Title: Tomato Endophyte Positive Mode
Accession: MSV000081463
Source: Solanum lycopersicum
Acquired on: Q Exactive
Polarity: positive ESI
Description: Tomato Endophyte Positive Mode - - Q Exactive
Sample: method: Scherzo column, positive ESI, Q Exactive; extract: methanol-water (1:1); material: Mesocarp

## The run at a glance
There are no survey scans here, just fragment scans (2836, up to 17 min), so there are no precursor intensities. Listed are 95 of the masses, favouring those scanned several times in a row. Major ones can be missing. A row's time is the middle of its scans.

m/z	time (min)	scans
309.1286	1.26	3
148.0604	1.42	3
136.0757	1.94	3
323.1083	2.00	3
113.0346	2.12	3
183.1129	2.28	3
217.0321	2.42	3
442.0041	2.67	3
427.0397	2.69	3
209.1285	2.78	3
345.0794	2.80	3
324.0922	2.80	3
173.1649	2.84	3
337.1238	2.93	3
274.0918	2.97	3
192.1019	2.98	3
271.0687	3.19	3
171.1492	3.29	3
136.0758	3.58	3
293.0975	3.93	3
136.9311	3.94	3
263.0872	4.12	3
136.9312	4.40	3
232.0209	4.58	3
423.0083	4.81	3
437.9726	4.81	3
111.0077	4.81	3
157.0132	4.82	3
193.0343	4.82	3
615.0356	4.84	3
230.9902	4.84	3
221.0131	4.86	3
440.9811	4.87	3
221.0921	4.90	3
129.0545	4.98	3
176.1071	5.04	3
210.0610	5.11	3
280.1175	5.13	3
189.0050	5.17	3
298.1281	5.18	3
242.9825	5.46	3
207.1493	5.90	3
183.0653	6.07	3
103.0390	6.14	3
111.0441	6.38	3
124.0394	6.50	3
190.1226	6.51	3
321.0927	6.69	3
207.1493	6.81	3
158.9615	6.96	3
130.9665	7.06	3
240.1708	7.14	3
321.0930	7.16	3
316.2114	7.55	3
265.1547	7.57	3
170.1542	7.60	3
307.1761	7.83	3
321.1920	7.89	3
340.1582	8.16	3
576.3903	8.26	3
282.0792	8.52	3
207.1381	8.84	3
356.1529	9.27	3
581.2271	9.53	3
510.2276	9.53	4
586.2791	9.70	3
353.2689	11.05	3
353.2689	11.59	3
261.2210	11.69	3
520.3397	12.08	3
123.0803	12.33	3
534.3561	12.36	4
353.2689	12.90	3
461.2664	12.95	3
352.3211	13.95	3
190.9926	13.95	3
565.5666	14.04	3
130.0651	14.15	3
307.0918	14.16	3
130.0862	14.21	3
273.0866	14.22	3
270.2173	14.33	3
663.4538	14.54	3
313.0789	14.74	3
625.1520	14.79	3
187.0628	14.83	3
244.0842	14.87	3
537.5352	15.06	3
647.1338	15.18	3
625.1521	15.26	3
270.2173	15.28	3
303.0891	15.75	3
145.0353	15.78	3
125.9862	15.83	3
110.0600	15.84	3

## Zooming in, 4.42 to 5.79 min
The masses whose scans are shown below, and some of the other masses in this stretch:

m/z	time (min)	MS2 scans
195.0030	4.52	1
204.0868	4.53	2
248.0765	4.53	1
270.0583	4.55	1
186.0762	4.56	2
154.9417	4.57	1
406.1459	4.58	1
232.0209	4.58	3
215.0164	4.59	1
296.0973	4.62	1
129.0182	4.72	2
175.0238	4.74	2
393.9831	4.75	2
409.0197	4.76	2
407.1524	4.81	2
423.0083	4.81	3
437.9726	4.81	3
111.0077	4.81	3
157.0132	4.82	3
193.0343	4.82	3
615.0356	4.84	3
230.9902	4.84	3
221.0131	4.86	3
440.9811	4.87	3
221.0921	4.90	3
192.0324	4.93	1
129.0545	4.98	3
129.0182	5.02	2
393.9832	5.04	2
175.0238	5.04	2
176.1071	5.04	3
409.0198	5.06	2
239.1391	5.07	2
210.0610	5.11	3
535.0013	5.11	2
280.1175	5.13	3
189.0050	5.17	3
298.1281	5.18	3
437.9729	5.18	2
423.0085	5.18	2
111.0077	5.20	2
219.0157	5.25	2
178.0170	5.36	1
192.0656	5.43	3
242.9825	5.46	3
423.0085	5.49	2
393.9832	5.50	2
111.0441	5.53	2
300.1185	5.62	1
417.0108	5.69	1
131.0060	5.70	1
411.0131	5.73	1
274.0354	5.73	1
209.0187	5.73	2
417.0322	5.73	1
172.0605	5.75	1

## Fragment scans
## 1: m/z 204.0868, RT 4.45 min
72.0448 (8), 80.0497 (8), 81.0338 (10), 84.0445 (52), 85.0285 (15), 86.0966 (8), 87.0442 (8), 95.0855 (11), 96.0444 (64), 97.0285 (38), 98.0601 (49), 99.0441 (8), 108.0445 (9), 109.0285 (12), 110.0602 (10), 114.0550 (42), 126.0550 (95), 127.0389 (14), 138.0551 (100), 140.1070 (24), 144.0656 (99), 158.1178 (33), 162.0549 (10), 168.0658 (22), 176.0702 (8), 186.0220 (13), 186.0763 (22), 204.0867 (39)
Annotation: Likely N-acetylglucosamine, CC(=O)NC1C(O)OC(CO)C(O)C1O or a close isomer (C8H15NO6, [M+H-H2O]+).
Peaks:
- 204.0867: C8H14NO5+ precursor
- 186.0763: C8H12NO4+
- 168.0658: C8H10NO3+
- 144.0656: C6H10NO3+
- 138.0551: C7H8NO2+
- 127.0389: C6H7O3+
- 126.0550: C6H8NO2+
- 114.0550: C5H8NO2+
- 110.0602: C6H8NO+
- 109.0285: C6H5O2+
- 108.0445: C6H6NO+
- 99.0441: C5H7O2+
- 98.0601: C5H8NO+
- 97.0285: C5H5O2+
- 96.0444: C5H6NO+
- 95.0855: C7H11+
- 87.0442: C4H7O2+
- 86.0966: C5H12N+
- 85.0285: C4H5O2+
- 84.0445: C4H6NO+
- 81.0338: C5H5O+
- 80.0497: C5H6N+
- 72.0448: C3H6NO+
Ranked candidates:
- N-acetylglucosamine, CC(=O)NC1C(O)OC(CO)C(O)C1O as [M+H-H2O]+: 0.36
- N-Acetyl-D-Mannosamine, CC(=O)NC(C=O)C(O)C(O)C(O)CO as [M+H-H2O]+: 0.08
- CC1=NC2C(O1)OC(CO)C(O)C2O as [M+H]+: 0.05
- CC(=O)NC1C(O)C(O)OC(CO)C1O as [M+H-H2O]+: 0.03
- none of these: 0.48

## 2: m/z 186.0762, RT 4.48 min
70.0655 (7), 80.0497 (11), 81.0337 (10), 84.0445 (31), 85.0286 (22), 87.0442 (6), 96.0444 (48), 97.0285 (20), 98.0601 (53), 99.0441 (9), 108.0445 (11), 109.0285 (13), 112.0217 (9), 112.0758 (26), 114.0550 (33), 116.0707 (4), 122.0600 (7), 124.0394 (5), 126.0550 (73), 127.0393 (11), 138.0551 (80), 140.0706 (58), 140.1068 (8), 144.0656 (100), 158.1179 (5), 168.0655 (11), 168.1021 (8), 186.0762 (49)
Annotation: The ion is C8H12NO4+. This scan alone may not settle the call.
Peaks:
- 186.0762: C8H12NO4+ precursor
- 168.0655: C8H10NO3+
- 144.0656: C6H10NO3+
- 140.0706: C7H10NO2+
- 138.0551: C7H8NO2+
- 127.0393: C6H7O3+
- 126.0550: C6H8NO2+
- 124.0394: C6H6NO2+
- 122.0600: C7H8NO+
- 116.0707: C5H10NO2+
- 114.0550: C5H8NO2+
- 112.0758: C6H10NO+
- 109.0285: C6H5O2+
- 108.0445: C6H6NO+
- 99.0441: C5H7O2+
- 98.0601: C5H8NO+
- 97.0285: C5H5O2+
- 96.0444: C5H6NO+
- 87.0442: C4H7O2+
- 85.0286: C4H5O2+
- 84.0445: C4H6NO+
- 81.0337: C5H5O+
- 80.0497: C5H6N+
- 70.0655: C4H8N+

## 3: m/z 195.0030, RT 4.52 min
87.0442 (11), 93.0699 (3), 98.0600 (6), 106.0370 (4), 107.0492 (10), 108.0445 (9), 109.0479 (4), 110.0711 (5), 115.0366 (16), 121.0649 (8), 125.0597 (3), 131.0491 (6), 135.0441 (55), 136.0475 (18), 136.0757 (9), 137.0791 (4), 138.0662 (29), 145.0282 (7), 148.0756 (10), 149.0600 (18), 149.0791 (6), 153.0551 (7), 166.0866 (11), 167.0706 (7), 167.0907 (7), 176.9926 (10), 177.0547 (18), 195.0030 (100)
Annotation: The ion is C3H9NaO6P+. This scan alone may not settle the call.

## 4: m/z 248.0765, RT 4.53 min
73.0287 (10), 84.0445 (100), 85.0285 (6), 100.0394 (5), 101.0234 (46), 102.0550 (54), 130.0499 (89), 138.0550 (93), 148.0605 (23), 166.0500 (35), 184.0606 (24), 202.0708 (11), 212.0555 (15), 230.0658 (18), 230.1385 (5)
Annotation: Tentatively N(2)-Succinylglutamate, O=C(O)CCC(=O)NC(CCC(=O)O)C(=O)O (C9H13NO7, [M+H]+).
Peaks:
- 230.0658: C9H12NO6+
- 212.0555: C9H10NO5+
- 202.0708: C8H12NO5+
- 184.0606: C8H10NO4+
- 166.0500: C8H8NO3+
- 148.0605: C5H10NO4+
- 138.0550: C7H8NO2+
- 130.0499: C5H8NO3+
- 102.0550: C4H8NO2+
- 101.0234: C4H5O3+
- 100.0394: C4H6NO2+
- 85.0285: C4H5O2+
- 84.0445: C4H6NO+
- 73.0287: C3H5O2+
Ranked candidates for C9H13NO7 [M+H]+:
- N(2)-Succinylglutamate, O=C(O)CCC(=O)NC(CCC(=O)O)C(=O)O: 0.64
- none of these: 0.36

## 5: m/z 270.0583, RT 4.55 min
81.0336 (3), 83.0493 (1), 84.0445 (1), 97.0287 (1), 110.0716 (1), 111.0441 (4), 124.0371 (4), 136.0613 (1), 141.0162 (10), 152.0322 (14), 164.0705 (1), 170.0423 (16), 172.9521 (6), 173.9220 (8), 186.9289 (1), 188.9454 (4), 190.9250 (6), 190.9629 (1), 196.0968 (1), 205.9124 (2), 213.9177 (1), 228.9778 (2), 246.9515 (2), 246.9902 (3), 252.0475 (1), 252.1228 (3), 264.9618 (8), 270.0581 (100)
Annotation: Appears at about the same time as scan 4, and the two masses fit one molecule, C9H13NO7, as [M+H]+ there and [M+Na]+ here. The ion is then C9H13NNaO7+.
Peaks:
- 270.0581: C9H13NNaO7+ precursor
- 252.0475: C9H11NNaO6+
- 170.0423: C5H9NNaO4+
- 152.0322: C5H7NNaO3+
- 141.0162: C4H6NaO4+
- 136.0613: C4H10NO4+
- 124.0371: C4H7NNaO2+
- 111.0441: C6H7O2+
- 97.0287: C5H5O2+
- 84.0445: C4H6NO+
- 83.0493: C5H7O+
- 81.0336: C5H5O+
Ranked candidates for C9H13NO7 [M+Na]+:
- N(2)-Succinylglutamate, O=C(O)CCC(=O)NC(CCC(=O)O)C(=O)O: 0.32
- none of these: 0.68

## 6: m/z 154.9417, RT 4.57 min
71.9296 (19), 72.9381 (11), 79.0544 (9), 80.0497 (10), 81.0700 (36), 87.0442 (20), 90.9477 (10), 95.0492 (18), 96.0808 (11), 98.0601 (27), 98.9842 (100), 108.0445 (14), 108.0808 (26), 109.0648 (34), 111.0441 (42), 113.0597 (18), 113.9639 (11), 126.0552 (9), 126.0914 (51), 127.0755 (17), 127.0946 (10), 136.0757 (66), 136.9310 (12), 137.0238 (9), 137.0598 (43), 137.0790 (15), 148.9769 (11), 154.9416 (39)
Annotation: Neutral losses: H2O to 136.9310.

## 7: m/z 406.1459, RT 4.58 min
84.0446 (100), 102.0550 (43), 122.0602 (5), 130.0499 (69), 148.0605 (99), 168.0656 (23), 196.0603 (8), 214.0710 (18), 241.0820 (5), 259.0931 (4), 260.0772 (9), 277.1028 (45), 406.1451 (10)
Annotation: Tentatively H-gamma-Glu-gamma-Glu-Glu-OH, NC(CCC(=O)NC(CCC(=O)NC(CCC(=O)O)C(=O)O)C(=O)O)C(=O)O (C15H23N3O10, [M+H]+). Likely class: Carboxylic acids and derivatives.
Peaks:
- 406.1451: C15H24N3O10+ precursor
- 277.1028: C10H17N2O7+
- 260.0772: C10H14NO7+
- 259.0931: C10H15N2O6+
- 241.0820: C10H13N2O5+
- 214.0710: C9H12NO5+
- 196.0603: C9H10NO4+
- 168.0656: C8H10NO3+
- 148.0605: C5H10NO4+
- 130.0499: C5H8NO3+
- 122.0602: C7H8NO+
- 102.0550: C4H8NO2+
- 84.0446: C4H6NO+
Ranked candidates for C15H23N3O10 [M+H]+:
- H-gamma-Glu-gamma-Glu-Glu-OH, NC(CCC(=O)NC(CCC(=O)NC(CCC(=O)O)C(=O)O)C(=O)O)C(=O)O: 0.55
- H-Glu-Glu-Glu-OH, NC(CCC(=O)O)C(=O)NC(CCC(=O)O)C(=O)NC(CCC(=O)O)C(=O)O: 0.06
- NC(CCC(=O)NC(CCC(=O)O)C(=O)NC(CCC(=O)O)C(=O)O)C(=O)O: 0.05
- NC(CCC(=O)O)C(=O)NC(CCC(=O)NC(CCC(=O)O)C(=O)O)C(=O)O: 0.03
- none of these: 0.31

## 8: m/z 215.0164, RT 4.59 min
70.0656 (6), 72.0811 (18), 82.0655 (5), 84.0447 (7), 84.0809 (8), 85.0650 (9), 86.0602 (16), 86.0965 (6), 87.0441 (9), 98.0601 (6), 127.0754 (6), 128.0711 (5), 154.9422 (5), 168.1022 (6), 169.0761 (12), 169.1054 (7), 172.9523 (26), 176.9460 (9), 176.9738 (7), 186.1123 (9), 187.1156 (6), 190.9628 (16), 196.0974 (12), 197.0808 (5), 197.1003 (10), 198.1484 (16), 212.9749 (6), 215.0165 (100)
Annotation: Reads as inorganic or metal-containing ion. This scan alone may not settle the call.

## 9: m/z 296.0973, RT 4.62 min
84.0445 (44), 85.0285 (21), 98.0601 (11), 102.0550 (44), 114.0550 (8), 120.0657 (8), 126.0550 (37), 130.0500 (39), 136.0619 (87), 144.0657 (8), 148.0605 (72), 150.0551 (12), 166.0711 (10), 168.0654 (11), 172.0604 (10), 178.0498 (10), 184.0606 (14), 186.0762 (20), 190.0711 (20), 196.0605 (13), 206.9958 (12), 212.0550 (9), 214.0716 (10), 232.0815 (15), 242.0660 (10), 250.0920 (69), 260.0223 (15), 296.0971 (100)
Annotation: The ion is C10H18NO9+. This ion alone may not settle the call.
Peaks:
- 296.0971: C10H18NO9+ precursor
- 250.0920: C9H16NO7+
- 242.0660: C10H12NO6+
- 232.0815: C9H14NO6+
- 214.0716: C9H12NO5+
- 212.0550: C9H10NO5+
- 196.0605: C9H10NO4+
- 190.0711: C7H12NO5+
- 186.0762: C8H12NO4+
- 184.0606: C8H10NO4+
- 178.0498: C9H8NO3+
- 172.0604: C7H10NO4+
- 168.0654: C8H10NO3+
- 166.0711: C5H12NO5+
- 150.0551: C8H8NO2+
- 148.0605: C5H10NO4+
- 144.0657: C6H10NO3+
- 130.0500: C5H8NO3+
- 126.0550: C6H8NO2+
- 120.0657: C4H10NO3+
- 114.0550: C5H8NO2+
- 102.0550: C4H8NO2+
- 98.0601: C5H8NO+
- 85.0285: C4H5O2+
- 84.0445: C4H6NO+

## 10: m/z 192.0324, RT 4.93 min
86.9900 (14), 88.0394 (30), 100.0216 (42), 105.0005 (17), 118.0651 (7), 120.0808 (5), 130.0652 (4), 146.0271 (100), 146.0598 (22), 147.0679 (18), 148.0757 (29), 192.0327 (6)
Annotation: Likely formula C6H9NO4S ([M+H]+, ion C6H10NO4S+).
Peaks:
- 192.0327: C6H10NO4S+ precursor
- 146.0271: C5H8NO2S+
- 105.0005: C3H5O2S+
- 100.0216: C4H6NS+
- 88.0394: C3H6NO2+
- 86.9900: C3H3OS+
Ranked candidates for C6H9NO4S [M+H]+:
- 2-methyl-1,3-thiazolidine-2,4-dicarboxylic acid, CC1(C(=O)O)NC(C(=O)O)CS1: 0.50
- 2-(carboxymethyl)-1,3-thiazolidine-4-carboxylic acid, O=C(O)CC1NC(C(=O)O)CS1: 0.08
- 2-methyl-1,3-thiazolidine-2,5-dicarboxylic acid, CC1(C(=O)O)NCC(C(=O)O)S1: 0.05
- thiomorpholine-3,5-dicarboxylic acid, O=C(O)C1CSCC(C(=O)O)N1: 0.04
- none of these: 0.33

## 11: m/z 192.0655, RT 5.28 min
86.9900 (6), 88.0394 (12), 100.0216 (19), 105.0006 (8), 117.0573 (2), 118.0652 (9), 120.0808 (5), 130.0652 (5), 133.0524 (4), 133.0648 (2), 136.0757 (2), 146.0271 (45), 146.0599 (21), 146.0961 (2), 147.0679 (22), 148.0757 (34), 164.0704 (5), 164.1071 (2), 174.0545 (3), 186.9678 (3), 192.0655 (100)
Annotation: The ion is C10H10NO3+.
Peaks:
- 192.0655: C10H10NO3+ precursor
- 174.0545: C10H8NO2+
- 164.0704: C9H10NO2+
- 148.0757: C9H10NO+
- 147.0679: C9H9NO+•
- 146.0599: C9H8NO+
- 136.0757: C8H10NO+
- 133.0648: C9H9O+
- 130.0652: C9H8N+
- 120.0808: C8H10N+
- 118.0652: C8H8N+
- 88.0394: C3H6NO2+

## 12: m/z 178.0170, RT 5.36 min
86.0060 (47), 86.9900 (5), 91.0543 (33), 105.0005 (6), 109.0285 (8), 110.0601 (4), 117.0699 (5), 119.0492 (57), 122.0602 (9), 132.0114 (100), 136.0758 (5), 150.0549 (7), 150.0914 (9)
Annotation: Ion formula probably C5H8NO4S+. The call may need more than this one scan.
Peaks:
- 132.0114: C4H6NO2S+
- 105.0005: C3H5O2S+
- 86.9900: C3H3OS+
- 86.0060: C3H4NS+
Ranked candidates for C5H7NO4S [M+H]+:
- Tidiacic, O=C(O)C1CSC(C(=O)O)N1: 0.44
- none of these: 0.56

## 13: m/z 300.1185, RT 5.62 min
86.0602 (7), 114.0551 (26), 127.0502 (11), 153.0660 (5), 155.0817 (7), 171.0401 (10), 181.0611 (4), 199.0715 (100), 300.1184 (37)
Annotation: Likely formula C12H17N3O6 ([M+H]+, ion C12H18N3O6+). Likely class: Carboxylic acids and derivatives.
Peaks:
- 300.1184: C12H18N3O6+ precursor
- 199.0715: C8H11N2O4+
- 181.0611: C8H9N2O3+
- 171.0401: C6H7N2O4+
- 155.0817: C7H11N2O2+
- 153.0660: C7H9N2O2+
- 127.0502: C5H7N2O2+
- 114.0551: C5H8NO2+
- 86.0602: C4H8NO+

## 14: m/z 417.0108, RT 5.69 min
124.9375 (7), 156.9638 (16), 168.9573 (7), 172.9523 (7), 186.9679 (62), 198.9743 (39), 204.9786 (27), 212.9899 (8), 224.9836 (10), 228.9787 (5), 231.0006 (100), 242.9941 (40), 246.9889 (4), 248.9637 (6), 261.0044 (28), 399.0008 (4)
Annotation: No annotation.

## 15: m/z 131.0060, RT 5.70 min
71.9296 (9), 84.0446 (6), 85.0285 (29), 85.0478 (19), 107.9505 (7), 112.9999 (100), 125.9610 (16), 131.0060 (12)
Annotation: Unknown.

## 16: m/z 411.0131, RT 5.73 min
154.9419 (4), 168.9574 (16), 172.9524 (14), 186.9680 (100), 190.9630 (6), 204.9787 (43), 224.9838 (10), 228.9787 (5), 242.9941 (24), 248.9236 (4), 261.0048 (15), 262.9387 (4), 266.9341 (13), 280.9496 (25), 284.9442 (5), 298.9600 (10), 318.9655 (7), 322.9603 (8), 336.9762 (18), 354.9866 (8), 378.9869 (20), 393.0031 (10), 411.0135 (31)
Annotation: Reads as inorganic or metal-containing ion.

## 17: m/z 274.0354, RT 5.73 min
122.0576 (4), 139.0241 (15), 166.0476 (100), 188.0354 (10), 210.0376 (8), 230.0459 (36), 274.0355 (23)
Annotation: Likely formula C8H13NO6S ([M+Na]+, ion C8H13NNaO6S+).
Peaks:
- 274.0355: C8H13NNaO6S+ precursor
- 230.0459: C7H13NNaO4S+
- 210.0376: C7H9NNaO5+
- 188.0354: C5H11NNaO3S+
- 166.0476: C6H9NNaO3+
- 139.0241: C3H7O6+
- 122.0576: C5H9NNaO+
Ranked candidates for C8H13NO6S [M+Na]+:
- CS(=O)CCC(NC(=O)CC(=O)O)C(=O)O (in silico): 0.17
- none of these: 0.83

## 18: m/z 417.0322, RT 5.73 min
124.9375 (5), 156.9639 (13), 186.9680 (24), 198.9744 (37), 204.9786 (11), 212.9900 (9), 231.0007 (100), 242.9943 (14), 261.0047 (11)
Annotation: Tentative formulas, best first: C17H13N4O5S2+, score 0.21.

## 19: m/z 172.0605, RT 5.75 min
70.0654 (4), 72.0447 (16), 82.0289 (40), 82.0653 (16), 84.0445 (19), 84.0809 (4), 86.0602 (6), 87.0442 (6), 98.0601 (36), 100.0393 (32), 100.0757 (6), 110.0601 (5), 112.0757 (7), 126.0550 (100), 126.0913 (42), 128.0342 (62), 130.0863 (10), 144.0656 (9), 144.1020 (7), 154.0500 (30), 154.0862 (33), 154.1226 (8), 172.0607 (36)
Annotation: Likely formula C7H9NO4 ([M+H]+, ion C7H10NO4+).
Peaks:
- 172.0607: C7H10NO4+ precursor
- 154.0500: C7H8NO3+
- 144.0656: C6H10NO3+
- 128.0342: C5H6NO3+
- 126.0550: C6H8NO2+
- 110.0601: C6H8NO+
- 100.0757: C5H10NO+
- 100.0393: C4H6NO2+
- 98.0601: C5H8NO+
- 87.0442: C4H7O2+
- 86.0602: C4H8NO+
- 84.0809: C5H10N+
- 84.0445: C4H6NO+
- 82.0653: C5H8N+
- 82.0289: C4H4NO+
- 72.0447: C3H6NO+
- 70.0654: C4H8N+

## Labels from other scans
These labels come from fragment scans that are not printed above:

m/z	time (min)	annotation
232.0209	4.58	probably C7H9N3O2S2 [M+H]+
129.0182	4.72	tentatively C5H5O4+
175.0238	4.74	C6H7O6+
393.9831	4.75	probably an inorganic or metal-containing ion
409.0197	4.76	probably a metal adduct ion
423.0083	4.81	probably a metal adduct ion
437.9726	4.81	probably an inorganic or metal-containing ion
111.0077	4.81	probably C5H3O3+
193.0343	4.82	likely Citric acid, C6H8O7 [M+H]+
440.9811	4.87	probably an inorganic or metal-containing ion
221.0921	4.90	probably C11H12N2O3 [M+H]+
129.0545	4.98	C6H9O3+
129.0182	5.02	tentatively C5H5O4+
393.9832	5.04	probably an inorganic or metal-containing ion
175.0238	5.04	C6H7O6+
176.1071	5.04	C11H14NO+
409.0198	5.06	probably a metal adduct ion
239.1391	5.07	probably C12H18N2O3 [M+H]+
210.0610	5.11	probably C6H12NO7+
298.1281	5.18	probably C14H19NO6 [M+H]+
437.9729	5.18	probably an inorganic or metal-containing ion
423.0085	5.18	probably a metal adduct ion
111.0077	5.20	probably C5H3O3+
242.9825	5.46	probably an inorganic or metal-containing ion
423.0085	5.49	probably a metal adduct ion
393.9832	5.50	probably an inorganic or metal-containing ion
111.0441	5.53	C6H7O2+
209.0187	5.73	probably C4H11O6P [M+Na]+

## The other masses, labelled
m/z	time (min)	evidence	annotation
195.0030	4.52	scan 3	probably C3H9NaO6P+
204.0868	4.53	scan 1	likely N-acetylglucosamine or an isomer, C8H15NO6 [M+H-H2O]+
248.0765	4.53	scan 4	tentatively N(2)-Succinylglutamate, C9H13NO7 [M+H]+
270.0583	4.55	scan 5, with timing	probably [M+Na]+ of the molecule that gives 248.0765 (tentatively N(2)-Succinylglutamate)
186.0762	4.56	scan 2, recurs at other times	probably C8H12NO4+ (perhaps background, or a peak's tail)
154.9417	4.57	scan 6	unassigned
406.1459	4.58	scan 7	tentatively H-gamma-Glu-gamma-Glu-Glu-OH, C15H23N3O10 [M+H]+
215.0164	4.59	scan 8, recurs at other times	probably an inorganic or metal-containing ion (perhaps background, or a peak's tail)
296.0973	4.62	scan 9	probably C10H18NO9+
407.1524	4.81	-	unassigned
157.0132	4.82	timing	probably [M+H-2H2O]+ of the molecule that gives 193.0343 (likely Citric acid)
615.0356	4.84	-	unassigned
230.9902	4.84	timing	probably [M+K]+ of the molecule that gives 193.0343 (likely Citric acid)
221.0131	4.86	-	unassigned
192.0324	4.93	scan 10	probably C6H9NO4S [M+H]+
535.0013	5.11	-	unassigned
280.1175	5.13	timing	probably [M+H-H2O]+ of the molecule that gives 298.1281 (C14H19NO6)
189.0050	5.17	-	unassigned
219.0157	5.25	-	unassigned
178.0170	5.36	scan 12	tentatively C5H8NO4S+
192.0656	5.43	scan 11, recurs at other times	C10H10NO3+ (perhaps background, or a peak's tail)
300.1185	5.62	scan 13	probably C12H17N3O6 [M+H]+
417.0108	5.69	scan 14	unassigned
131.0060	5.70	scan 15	unassigned
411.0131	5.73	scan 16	probably an inorganic or metal-containing ion
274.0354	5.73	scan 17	probably C8H13NO6S [M+Na]+
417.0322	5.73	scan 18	unassigned
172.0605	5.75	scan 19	probably C7H9NO4 [M+H]+

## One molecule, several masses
- At 4.53 min, 2 masses probably come from one molecule, tentatively N(2)-Succinylglutamate (C9H13NO7): 248.0765 [M+H]+ and 270.0583 [M+Na]+.
- At 4.82 min, 3 masses probably come from one molecule, likely Citric acid (C6H8O7): 193.0343 [M+H]+, 230.9902 [M+K]+ and 157.0132 [M+H-2H2O]+.
- At 5.18 min, 2 masses probably come from one molecule, C14H19NO6: 298.1281 [M+H]+ and 280.1175 [M+H-H2O]+.